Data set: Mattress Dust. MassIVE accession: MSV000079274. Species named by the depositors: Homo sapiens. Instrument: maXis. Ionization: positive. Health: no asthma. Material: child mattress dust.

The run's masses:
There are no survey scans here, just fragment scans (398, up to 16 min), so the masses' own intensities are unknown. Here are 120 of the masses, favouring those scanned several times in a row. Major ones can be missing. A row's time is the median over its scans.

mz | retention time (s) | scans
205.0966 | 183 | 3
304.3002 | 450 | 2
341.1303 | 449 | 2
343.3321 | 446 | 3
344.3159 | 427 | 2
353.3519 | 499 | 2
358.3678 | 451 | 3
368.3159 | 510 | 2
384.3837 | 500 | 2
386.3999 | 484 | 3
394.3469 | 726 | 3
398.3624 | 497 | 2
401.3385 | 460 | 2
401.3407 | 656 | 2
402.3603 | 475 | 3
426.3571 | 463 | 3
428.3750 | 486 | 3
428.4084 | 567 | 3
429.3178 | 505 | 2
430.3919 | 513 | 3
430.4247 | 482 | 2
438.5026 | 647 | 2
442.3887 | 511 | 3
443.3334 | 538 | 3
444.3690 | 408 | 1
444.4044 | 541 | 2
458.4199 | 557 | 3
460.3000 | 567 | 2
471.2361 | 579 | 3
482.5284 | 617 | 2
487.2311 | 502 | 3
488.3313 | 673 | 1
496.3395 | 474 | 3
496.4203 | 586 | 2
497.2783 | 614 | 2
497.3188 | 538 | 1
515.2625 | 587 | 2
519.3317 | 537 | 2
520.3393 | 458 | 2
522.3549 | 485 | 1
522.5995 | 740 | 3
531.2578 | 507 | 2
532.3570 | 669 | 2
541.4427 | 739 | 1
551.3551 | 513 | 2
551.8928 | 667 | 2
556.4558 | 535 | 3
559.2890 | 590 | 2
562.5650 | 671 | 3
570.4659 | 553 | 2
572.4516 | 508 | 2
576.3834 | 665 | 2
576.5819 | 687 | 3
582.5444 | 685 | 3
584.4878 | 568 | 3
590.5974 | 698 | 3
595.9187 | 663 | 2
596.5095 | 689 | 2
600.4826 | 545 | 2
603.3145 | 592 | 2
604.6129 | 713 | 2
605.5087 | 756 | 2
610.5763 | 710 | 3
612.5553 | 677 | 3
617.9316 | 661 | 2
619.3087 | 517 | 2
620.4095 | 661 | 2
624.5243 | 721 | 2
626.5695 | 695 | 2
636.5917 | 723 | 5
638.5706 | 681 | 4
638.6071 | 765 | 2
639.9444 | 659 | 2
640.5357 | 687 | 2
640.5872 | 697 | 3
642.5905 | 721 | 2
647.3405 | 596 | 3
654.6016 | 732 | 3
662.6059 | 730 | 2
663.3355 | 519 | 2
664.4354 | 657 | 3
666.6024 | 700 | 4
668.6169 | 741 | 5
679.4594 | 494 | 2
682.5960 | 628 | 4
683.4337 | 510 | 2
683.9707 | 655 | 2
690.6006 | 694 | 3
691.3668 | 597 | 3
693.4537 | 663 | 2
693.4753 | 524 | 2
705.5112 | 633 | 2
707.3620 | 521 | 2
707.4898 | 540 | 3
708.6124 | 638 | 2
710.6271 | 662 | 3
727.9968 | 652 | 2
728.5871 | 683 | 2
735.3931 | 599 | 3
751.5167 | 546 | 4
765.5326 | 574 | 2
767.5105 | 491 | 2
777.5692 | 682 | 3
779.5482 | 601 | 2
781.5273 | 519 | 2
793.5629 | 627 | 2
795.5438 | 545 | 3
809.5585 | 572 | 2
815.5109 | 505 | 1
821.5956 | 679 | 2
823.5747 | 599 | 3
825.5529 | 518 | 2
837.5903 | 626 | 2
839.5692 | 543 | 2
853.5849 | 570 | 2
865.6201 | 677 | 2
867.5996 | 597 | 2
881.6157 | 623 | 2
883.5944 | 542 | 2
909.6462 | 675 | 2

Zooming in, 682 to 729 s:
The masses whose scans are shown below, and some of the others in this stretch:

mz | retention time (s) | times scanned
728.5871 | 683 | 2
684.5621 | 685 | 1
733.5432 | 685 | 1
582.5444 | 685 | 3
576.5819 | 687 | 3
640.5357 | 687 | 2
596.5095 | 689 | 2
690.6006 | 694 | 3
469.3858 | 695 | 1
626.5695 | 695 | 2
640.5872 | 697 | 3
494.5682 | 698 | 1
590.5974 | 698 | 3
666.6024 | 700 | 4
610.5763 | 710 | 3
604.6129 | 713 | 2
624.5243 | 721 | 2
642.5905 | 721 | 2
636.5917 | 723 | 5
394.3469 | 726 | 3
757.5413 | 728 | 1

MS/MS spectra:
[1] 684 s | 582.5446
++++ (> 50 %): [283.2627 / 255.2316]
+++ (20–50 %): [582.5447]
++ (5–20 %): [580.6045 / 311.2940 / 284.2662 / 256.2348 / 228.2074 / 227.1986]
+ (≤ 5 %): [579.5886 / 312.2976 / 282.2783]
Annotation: Ion formula probably C36H72NO4+. Estimated probability 0.82. Class: Fatty Acyls.
Fragment ions: 227.1986 C14H27O2+; 255.2316 C16H31O2+; 282.2783 C18H36NO+; 283.2627 C18H35O2+; 311.2940 C20H39O2+; 582.5447 C36H72NO4+ (precursor)

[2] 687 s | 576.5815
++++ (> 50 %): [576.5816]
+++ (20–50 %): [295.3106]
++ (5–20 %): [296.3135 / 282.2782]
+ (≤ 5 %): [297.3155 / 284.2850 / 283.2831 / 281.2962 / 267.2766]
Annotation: C37H74N3O+; most likely C37H74N3O as [M]+. No structure assigned. Estimated probability 0.93. Class: Fatty Acyls.
Structure candidates, most likely first: CCCCCCCCCCCCCCCC(=O)NCC[N+]1(C)CCN=C1CCCCCCCCCCCCCCC as [M]+ (31%); CCCCCCCCCCCCCCCC(=O)NCC[N+]1(CC)CCN=C1CCCCCCCCCCCCCC as [M]+ (in silico) (7%); CCCCCCCCCCCCCCCCC1=NCCN1CCNC(=O)CCCCCCCCCCCCCCC as [M+H]+ (5%); something else (57%)
Fragment ions: 282.2782 C18H36NO+; 295.3106 C19H39N2+; 576.5816 C37H74N3O+ (precursor)

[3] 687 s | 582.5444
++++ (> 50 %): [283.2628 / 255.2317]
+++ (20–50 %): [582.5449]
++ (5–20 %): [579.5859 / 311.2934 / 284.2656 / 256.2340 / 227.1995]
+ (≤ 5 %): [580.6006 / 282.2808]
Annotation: Ion formula probably C36H72NO4+. Estimated probability 0.82. Class: Fatty Acyls.
Fragment ions: 227.1995 C14H27O2+; 255.2317 C16H31O2+; 283.2628 C18H35O2+; 311.2934 C20H39O2+; 582.5449 C36H72NO4+ (precursor)

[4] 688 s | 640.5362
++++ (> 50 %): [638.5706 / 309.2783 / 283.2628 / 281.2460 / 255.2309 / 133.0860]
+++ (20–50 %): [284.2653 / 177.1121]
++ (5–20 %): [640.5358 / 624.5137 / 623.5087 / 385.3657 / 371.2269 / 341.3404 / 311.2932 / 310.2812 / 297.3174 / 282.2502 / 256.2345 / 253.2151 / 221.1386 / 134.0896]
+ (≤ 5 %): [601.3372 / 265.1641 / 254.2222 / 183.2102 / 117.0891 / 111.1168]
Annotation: Tentatively CCCCCCCCCCCCCCCCCCOCCOCCOCCOCCOCCOCCOCCOCCO or a related isomer (C34H70O9, [M+NH4]+). Estimated probability 0.51.
Structure candidates for C34H70O9 [M+NH4]+, most likely first: CCCCCCCCCCCCCCCCCCOCCOCCOCCOCCOCCOCCOCCOCCO (38%); something else (62%)
Fragment ions: 117.0891 C6H13O2+; 183.2102 C13H27+; 253.2151 C16H29O2+; 255.2309 C16H31O2+; 265.1641 C12H25O6+; 281.2460 C18H33O2+; 283.2628 C18H35O2+; 297.3174 C20H41O+; 309.2783 C20H37O2+; 311.2932 C20H39O2+; 341.3404 C22H45O2+; 371.2269 C16H35O9+; 623.5087 C34H71O9+; 640.5358 C34H74NO9+ (precursor)

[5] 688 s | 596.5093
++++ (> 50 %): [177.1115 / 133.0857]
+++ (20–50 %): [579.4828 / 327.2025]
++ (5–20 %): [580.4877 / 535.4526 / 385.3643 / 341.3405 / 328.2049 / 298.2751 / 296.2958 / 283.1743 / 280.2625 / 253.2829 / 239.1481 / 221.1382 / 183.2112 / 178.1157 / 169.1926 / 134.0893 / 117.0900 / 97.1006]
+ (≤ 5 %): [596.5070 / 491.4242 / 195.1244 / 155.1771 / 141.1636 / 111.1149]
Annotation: Tentatively CCCCCCCCCCCCCCCCCCOCCOCCOCCOCCOCCOCCOCCO or a related isomer (C32H66O8, [M+NH4]+). Estimated probability 0.52. Class: Organooxygen compounds.
Fragment ions: 97.1006 C7H13+; 111.1149 C8H15+; 117.0900 C6H13O2+; 141.1636 C10H21+; 183.2112 C13H27+; 195.1244 C8H19O5+; 239.1481 C10H23O6+; 280.2625 C18H34NO+; 283.1743 C12H27O7+; 296.2958 C19H38NO+; 298.2751 C18H36NO2+; 327.2025 C14H31O8+; 535.4526 C30H63O7+; 579.4828 C32H67O8+; 596.5070 C32H70NO8+ (precursor)

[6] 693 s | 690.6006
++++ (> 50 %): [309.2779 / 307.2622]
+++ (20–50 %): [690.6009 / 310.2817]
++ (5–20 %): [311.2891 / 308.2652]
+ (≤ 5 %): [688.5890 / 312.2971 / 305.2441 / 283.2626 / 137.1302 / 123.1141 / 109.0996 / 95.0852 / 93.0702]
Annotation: C43H80NO5+; most likely C43H80NO5 as [M]+. No structure assigned. Estimated probability 0.75.
Structure candidates for C43H80NO5 [M]+, most likely first: CCCCCC=CCC=CCCCCCCCC(=O)OCC[N+](C)(CCO)CCOC(=O)CCCCCCCC=CCCCCCCCC (34%); something else (66%)
Fragment ions: 307.2622 C20H35O2+; 309.2779 C20H37O2+; 690.6009 C43H80NO5+ (precursor)

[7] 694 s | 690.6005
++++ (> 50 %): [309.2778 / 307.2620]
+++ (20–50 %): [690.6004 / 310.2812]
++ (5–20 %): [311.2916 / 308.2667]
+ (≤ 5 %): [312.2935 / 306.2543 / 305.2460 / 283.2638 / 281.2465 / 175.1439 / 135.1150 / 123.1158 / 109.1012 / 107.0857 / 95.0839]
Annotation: C43H80NO5+; most likely C43H80NO5 as [M]+. No structure assigned. Estimated probability 0.75.
Structure candidates for C43H80NO5 [M]+, most likely first: CCCCCC=CCC=CCCCCCCCC(=O)OCC[N+](C)(CCO)CCOC(=O)CCCCCCCC=CCCCCCCCC (34%); something else (66%)
Fragment ions: 307.2620 C20H35O2+; 309.2778 C20H37O2+; 311.2916 C20H39O2+; 690.6004 C43H80NO5+ (precursor)

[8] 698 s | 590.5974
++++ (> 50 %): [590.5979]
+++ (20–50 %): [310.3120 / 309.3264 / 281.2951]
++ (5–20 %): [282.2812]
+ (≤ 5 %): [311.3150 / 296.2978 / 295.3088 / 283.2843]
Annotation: Candidate ion formulas, none certain: C38H76N3O+, score 0.69. If right, neutral C38H75N3O, [M+H]+. Assuming C38H76N3O+: assigned ions: 310.3120 C20H40NO+, 309.3264 C20H41N2+, 296.2978 C19H38NO+, 295.3088 C19H39N2+, 282.2812 C18H36NO+, 281.2951 C18H37N2+. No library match.

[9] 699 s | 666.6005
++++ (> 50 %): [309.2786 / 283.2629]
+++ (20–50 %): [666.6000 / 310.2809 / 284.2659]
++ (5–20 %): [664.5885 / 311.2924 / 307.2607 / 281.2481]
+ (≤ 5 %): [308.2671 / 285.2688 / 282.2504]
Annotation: C41H80NO5+; most likely C41H80NO5 as [M]+. No structure assigned. Estimated probability 0.88.
Structure candidates for C41H80NO5 [M]+, most likely first: CCCCCCCCC=CCCCCCCCC(=O)OCC[N+](C)(CCO)CCOC(=O)CCCCCCCCCCCCCCC (in silico) (20%); something else (80%)
Fragment ions: 281.2481 C18H33O2+; 283.2629 C18H35O2+; 307.2607 C20H35O2+; 309.2786 C20H37O2+; 311.2924 C20H39O2+; 666.6000 C41H80NO5+ (precursor)

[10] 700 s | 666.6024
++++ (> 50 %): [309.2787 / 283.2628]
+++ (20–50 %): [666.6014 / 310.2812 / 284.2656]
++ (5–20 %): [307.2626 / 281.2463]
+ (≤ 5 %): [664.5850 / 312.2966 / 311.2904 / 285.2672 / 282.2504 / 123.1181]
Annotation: C41H80NO5+; most likely C41H80NO5 as [M]+. No structure assigned. Estimated probability 0.88.
Structure candidates for C41H80NO5 [M]+, most likely first: CCCCCCCCC=CCCCCCCCC(=O)OCC[N+](C)(CCO)CCOC(=O)CCCCCCCCCCCCCCC (in silico) (20%); something else (80%)
Fragment ions: 281.2463 C18H33O2+; 283.2628 C18H35O2+; 307.2626 C20H35O2+; 309.2787 C20H37O2+; 666.6014 C41H80NO5+ (precursor)

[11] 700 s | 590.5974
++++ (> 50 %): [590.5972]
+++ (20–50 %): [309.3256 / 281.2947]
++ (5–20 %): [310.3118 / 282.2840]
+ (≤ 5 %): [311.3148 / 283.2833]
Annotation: Candidate ion formulas, none certain: C38H76N3O+, score 0.64. If right, neutral C38H75N3O, [M+H]+. Assuming C38H76N3O+: fragments: 310.3118 C20H40NO+, 309.3256 C20H41N2+, 281.2947 C18H37N2+. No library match.

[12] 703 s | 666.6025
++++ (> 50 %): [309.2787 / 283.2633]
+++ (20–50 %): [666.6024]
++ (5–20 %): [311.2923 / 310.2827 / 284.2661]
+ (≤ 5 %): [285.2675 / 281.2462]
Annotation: C41H80NO5+; most likely C41H80NO5 as [M]+. No structure assigned. Estimated probability 0.88.
Structure candidates for C41H80NO5 [M]+, most likely first: CCCCCCCCC=CCCCCCCCC(=O)OCC[N+](C)(CCO)CCOC(=O)CCCCCCCCCCCCCCC (in silico) (20%); something else (80%)
Fragment ions: 281.2462 C18H33O2+; 283.2633 C18H35O2+; 309.2787 C20H37O2+; 311.2923 C20H39O2+; 666.6024 C41H80NO5+ (precursor)

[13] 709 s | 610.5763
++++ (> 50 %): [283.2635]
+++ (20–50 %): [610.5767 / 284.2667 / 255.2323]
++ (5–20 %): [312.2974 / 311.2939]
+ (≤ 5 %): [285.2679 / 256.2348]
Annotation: Ion formula probably C38H76NO4+. Estimated probability 0.82.
Structure candidates for C38H76NO4 [M]+, most likely first: bis(2-hexadecanoyloxyethyl)-dimethylazanium, CCCCCCCCCCCCCCCC(=O)OCC[N+](C)(C)CCOC(=O)CCCCCCCCCCCCCCC (36%); something else (64%)
Fragment ions: 255.2323 C16H31O2+; 283.2635 C18H35O2+; 311.2939 C20H39O2+; 610.5767 C38H76NO4+ (precursor)

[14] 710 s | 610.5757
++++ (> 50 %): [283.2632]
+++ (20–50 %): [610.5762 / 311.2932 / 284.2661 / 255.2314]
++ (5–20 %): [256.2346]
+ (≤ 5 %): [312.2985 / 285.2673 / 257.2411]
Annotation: Ion formula probably C38H76NO4+. Estimated probability 0.82.
Structure candidates for C38H76NO4 [M]+, most likely first: bis(2-hexadecanoyloxyethyl)-dimethylazanium, CCCCCCCCCCCCCCCC(=O)OCC[N+](C)(C)CCOC(=O)CCCCCCCCCCCCCCC (36%); something else (64%)
Fragment ions: 255.2314 C16H31O2+; 283.2632 C18H35O2+; 311.2932 C20H39O2+; 610.5762 C38H76NO4+ (precursor)

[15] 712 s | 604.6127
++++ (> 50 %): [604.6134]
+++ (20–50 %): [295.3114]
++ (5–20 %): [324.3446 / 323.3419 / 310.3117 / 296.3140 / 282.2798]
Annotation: Candidate ion formulas, none certain: C39H78N3O+, score 0.08. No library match.

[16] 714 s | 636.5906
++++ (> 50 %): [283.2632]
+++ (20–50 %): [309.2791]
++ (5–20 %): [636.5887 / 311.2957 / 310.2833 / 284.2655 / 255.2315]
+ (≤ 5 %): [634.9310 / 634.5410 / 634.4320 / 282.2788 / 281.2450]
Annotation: C40H78NO4+; most likely C40H78NO4 as [M]+. No structure assigned. Estimated probability 0.86. Class: Fatty Acyls.
Structure candidates for C40H78NO4 [M]+, most likely first: CCCCCCCCC=CCCCCCCCC(=O)OCC[N+](C)(C)CCOC(=O)CCCCCCCCCCCCCCC (in silico) (21%); something else (79%)
Fragment ions: 255.2315 C16H31O2+; 281.2450 C18H33O2+; 282.2788 C18H36NO+; 283.2632 C18H35O2+; 309.2791 C20H37O2+; 311.2957 C20H39O2+; 636.5887 C40H78NO4+ (precursor)

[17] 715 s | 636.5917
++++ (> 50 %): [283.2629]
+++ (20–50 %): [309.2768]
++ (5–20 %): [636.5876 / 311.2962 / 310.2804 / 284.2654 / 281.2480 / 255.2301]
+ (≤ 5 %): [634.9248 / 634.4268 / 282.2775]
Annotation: C40H78NO4+; most likely C40H78NO4 as [M]+. No structure assigned. Estimated probability 0.87. Class: Fatty Acyls.
Structure candidates for C40H78NO4 [M]+, most likely first: CCCCCCCCC=CCCCCCCCC(=O)OCC[N+](C)(C)CCOC(=O)CCCCCCCCCCCCCCC (in silico) (21%); something else (79%)
Fragment ions: 255.2301 C16H31O2+; 281.2480 C18H33O2+; 283.2629 C18H35O2+; 309.2768 C20H37O2+; 311.2962 C20H39O2+; 636.5876 C40H78NO4+ (precursor)

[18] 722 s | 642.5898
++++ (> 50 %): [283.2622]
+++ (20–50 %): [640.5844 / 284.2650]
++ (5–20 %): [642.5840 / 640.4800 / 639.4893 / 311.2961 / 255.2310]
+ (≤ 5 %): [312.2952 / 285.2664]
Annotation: Ion formula probably C39H78NO5+. What was isolated is the M+2 isotope of that ion. Estimated probability 0.53.

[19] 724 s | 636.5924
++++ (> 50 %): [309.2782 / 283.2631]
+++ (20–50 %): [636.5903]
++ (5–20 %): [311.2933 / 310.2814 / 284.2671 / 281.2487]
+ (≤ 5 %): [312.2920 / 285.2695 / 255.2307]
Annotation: C40H78NO4+; most likely C40H78NO4 as [M]+. No structure assigned. Estimated probability 0.87. Class: Fatty Acyls.
Structure candidates for C40H78NO4 [M]+, most likely first: CCCCCCCCC=CCCCCCCCC(=O)OCC[N+](C)(C)CCOC(=O)CCCCCCCCCCCCCCC (in silico) (21%); something else (79%)
Fragment ions: 281.2487 C18H33O2+; 283.2631 C18H35O2+; 309.2782 C20H37O2+; 311.2933 C20H39O2+; 636.5903 C40H78NO4+ (precursor)

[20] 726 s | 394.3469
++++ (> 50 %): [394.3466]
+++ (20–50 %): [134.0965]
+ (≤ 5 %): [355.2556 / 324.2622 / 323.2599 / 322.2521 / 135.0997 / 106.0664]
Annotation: Likely DODPA, CC(C)(C)CC(C)(C)c1ccc(Nc2ccc(C(C)(C)CC(C)(C)C)cc2)cc1 (C28H43N, [M+H]+). Estimated probability 0.71. Class: Benzene and substituted derivatives.
Structure candidates for C28H43N [M+H]+, most likely first: DODPA, CC(C)(C)CC(C)(C)c1ccc(Nc2ccc(C(C)(C)CC(C)(C)C)cc2)cc1 (71%); CCCCCC(C)(C)c1ccc(Nc2ccc(C(C)(C)CCCCC)cc2)cc1 (12%); CCC(C)(C)C(C)(C)c1ccc(Nc2ccc(C(C)(C)C(C)(C)CC)cc2)cc1 (4%); something else (13%)
Fragment ions: 134.0965 C9H12N+; 322.2521 C23H32N+ from *C(C)(C)c1ccc(Nc2ccc(C(C)(C)CC(C)(C)C)cc2)cc1; 394.3466 C28H44N+ (precursor)

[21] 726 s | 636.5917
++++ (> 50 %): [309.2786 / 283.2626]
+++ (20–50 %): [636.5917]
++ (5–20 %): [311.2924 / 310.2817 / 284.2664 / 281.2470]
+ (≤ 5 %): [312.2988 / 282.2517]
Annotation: C40H78NO4+; most likely C40H78NO4 as [M]+. No structure assigned. Estimated probability 0.87. Class: Fatty Acyls.
Structure candidates for C40H78NO4 [M]+, most likely first: CCCCCCCCC=CCCCCCCCC(=O)OCC[N+](C)(C)CCOC(=O)CCCCCCCCCCCCCCC (in silico) (21%); something else (79%)
Fragment ions: 281.2470 C18H33O2+; 283.2626 C18H35O2+; 309.2786 C20H37O2+; 311.2924 C20H39O2+; 636.5917 C40H78NO4+ (precursor)

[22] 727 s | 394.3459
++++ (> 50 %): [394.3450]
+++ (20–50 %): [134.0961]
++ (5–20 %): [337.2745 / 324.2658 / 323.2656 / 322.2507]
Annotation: [M+H]+ of C28H43N; best candidate, uncertain: DODPA, CC(C)(C)CC(C)(C)c1ccc(Nc2ccc(C(C)(C)CC(C)(C)C)cc2)cc1. Estimated probability 0.52. Class: Benzene and substituted derivatives.
Structure candidates for C28H43N [M+H]+, most likely first: DODPA, CC(C)(C)CC(C)(C)c1ccc(Nc2ccc(C(C)(C)CC(C)(C)C)cc2)cc1 (52%); CCCCCC(C)(C)c1ccc(Nc2ccc(C(C)(C)CCCCC)cc2)cc1 (10%); CCC(C)(C)C(C)(C)c1ccc(Nc2ccc(C(C)(C)C(C)(C)CC)cc2)cc1 (6%); something else (32%)
Fragment ions: 134.0961 C9H12N+; 322.2507 C23H32N+; 324.2658 C23H34N+; 394.3450 C28H44N+ (precursor)

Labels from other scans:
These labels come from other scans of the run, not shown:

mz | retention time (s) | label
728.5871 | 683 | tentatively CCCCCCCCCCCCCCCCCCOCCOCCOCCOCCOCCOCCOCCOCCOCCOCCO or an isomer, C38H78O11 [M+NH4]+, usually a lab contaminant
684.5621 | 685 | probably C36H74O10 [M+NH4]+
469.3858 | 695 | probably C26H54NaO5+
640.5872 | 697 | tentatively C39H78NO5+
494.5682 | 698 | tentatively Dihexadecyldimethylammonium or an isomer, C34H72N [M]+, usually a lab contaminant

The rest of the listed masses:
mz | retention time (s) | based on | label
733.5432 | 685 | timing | probably [M+Na]+ of the molecule that gives 728.5871 (C38H78O11), usually a lab contaminant
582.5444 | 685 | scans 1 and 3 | tentatively C36H72NO4+
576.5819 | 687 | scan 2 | probably C37H74N3O [M]+
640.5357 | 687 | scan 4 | tentatively CCCCCCCCCCCCCCCCCCOCCOCCOCCOCCOCCOCCOCCOCCO or an isomer, C34H70O9 [M+NH4]+, usually a lab contaminant
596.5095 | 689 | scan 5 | tentatively CCCCCCCCCCCCCCCCCCOCCOCCOCCOCCOCCOCCOCCO or an isomer, C32H66O8 [M+NH4]+, usually a lab contaminant
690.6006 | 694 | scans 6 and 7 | probably C43H80NO5 [M]+
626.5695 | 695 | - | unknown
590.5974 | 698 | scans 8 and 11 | unknown
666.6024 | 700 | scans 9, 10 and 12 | probably C41H80NO5 [M]+
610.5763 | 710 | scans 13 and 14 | tentatively C38H76NO4+
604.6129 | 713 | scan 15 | unknown
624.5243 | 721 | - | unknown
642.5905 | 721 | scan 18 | perhaps an isotope peak of C39H78NO5+
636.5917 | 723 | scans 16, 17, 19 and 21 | probably C40H78NO4 [M]+
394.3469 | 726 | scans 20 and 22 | likely DODPA, C28H43N [M+H]+, usually a lab contaminant
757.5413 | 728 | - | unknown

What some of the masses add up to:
- At 683 s, 2 masses probably come from one molecule, tentatively CCCCCCCCCCCCCCCCCCOCCOCCOCCOCCOCCOCCOCCOCCOCCOCCO or an isomer (C38H78O11), usually a lab contaminant: 728.5871 [M+NH4]+ and 733.5432 [M+Na]+.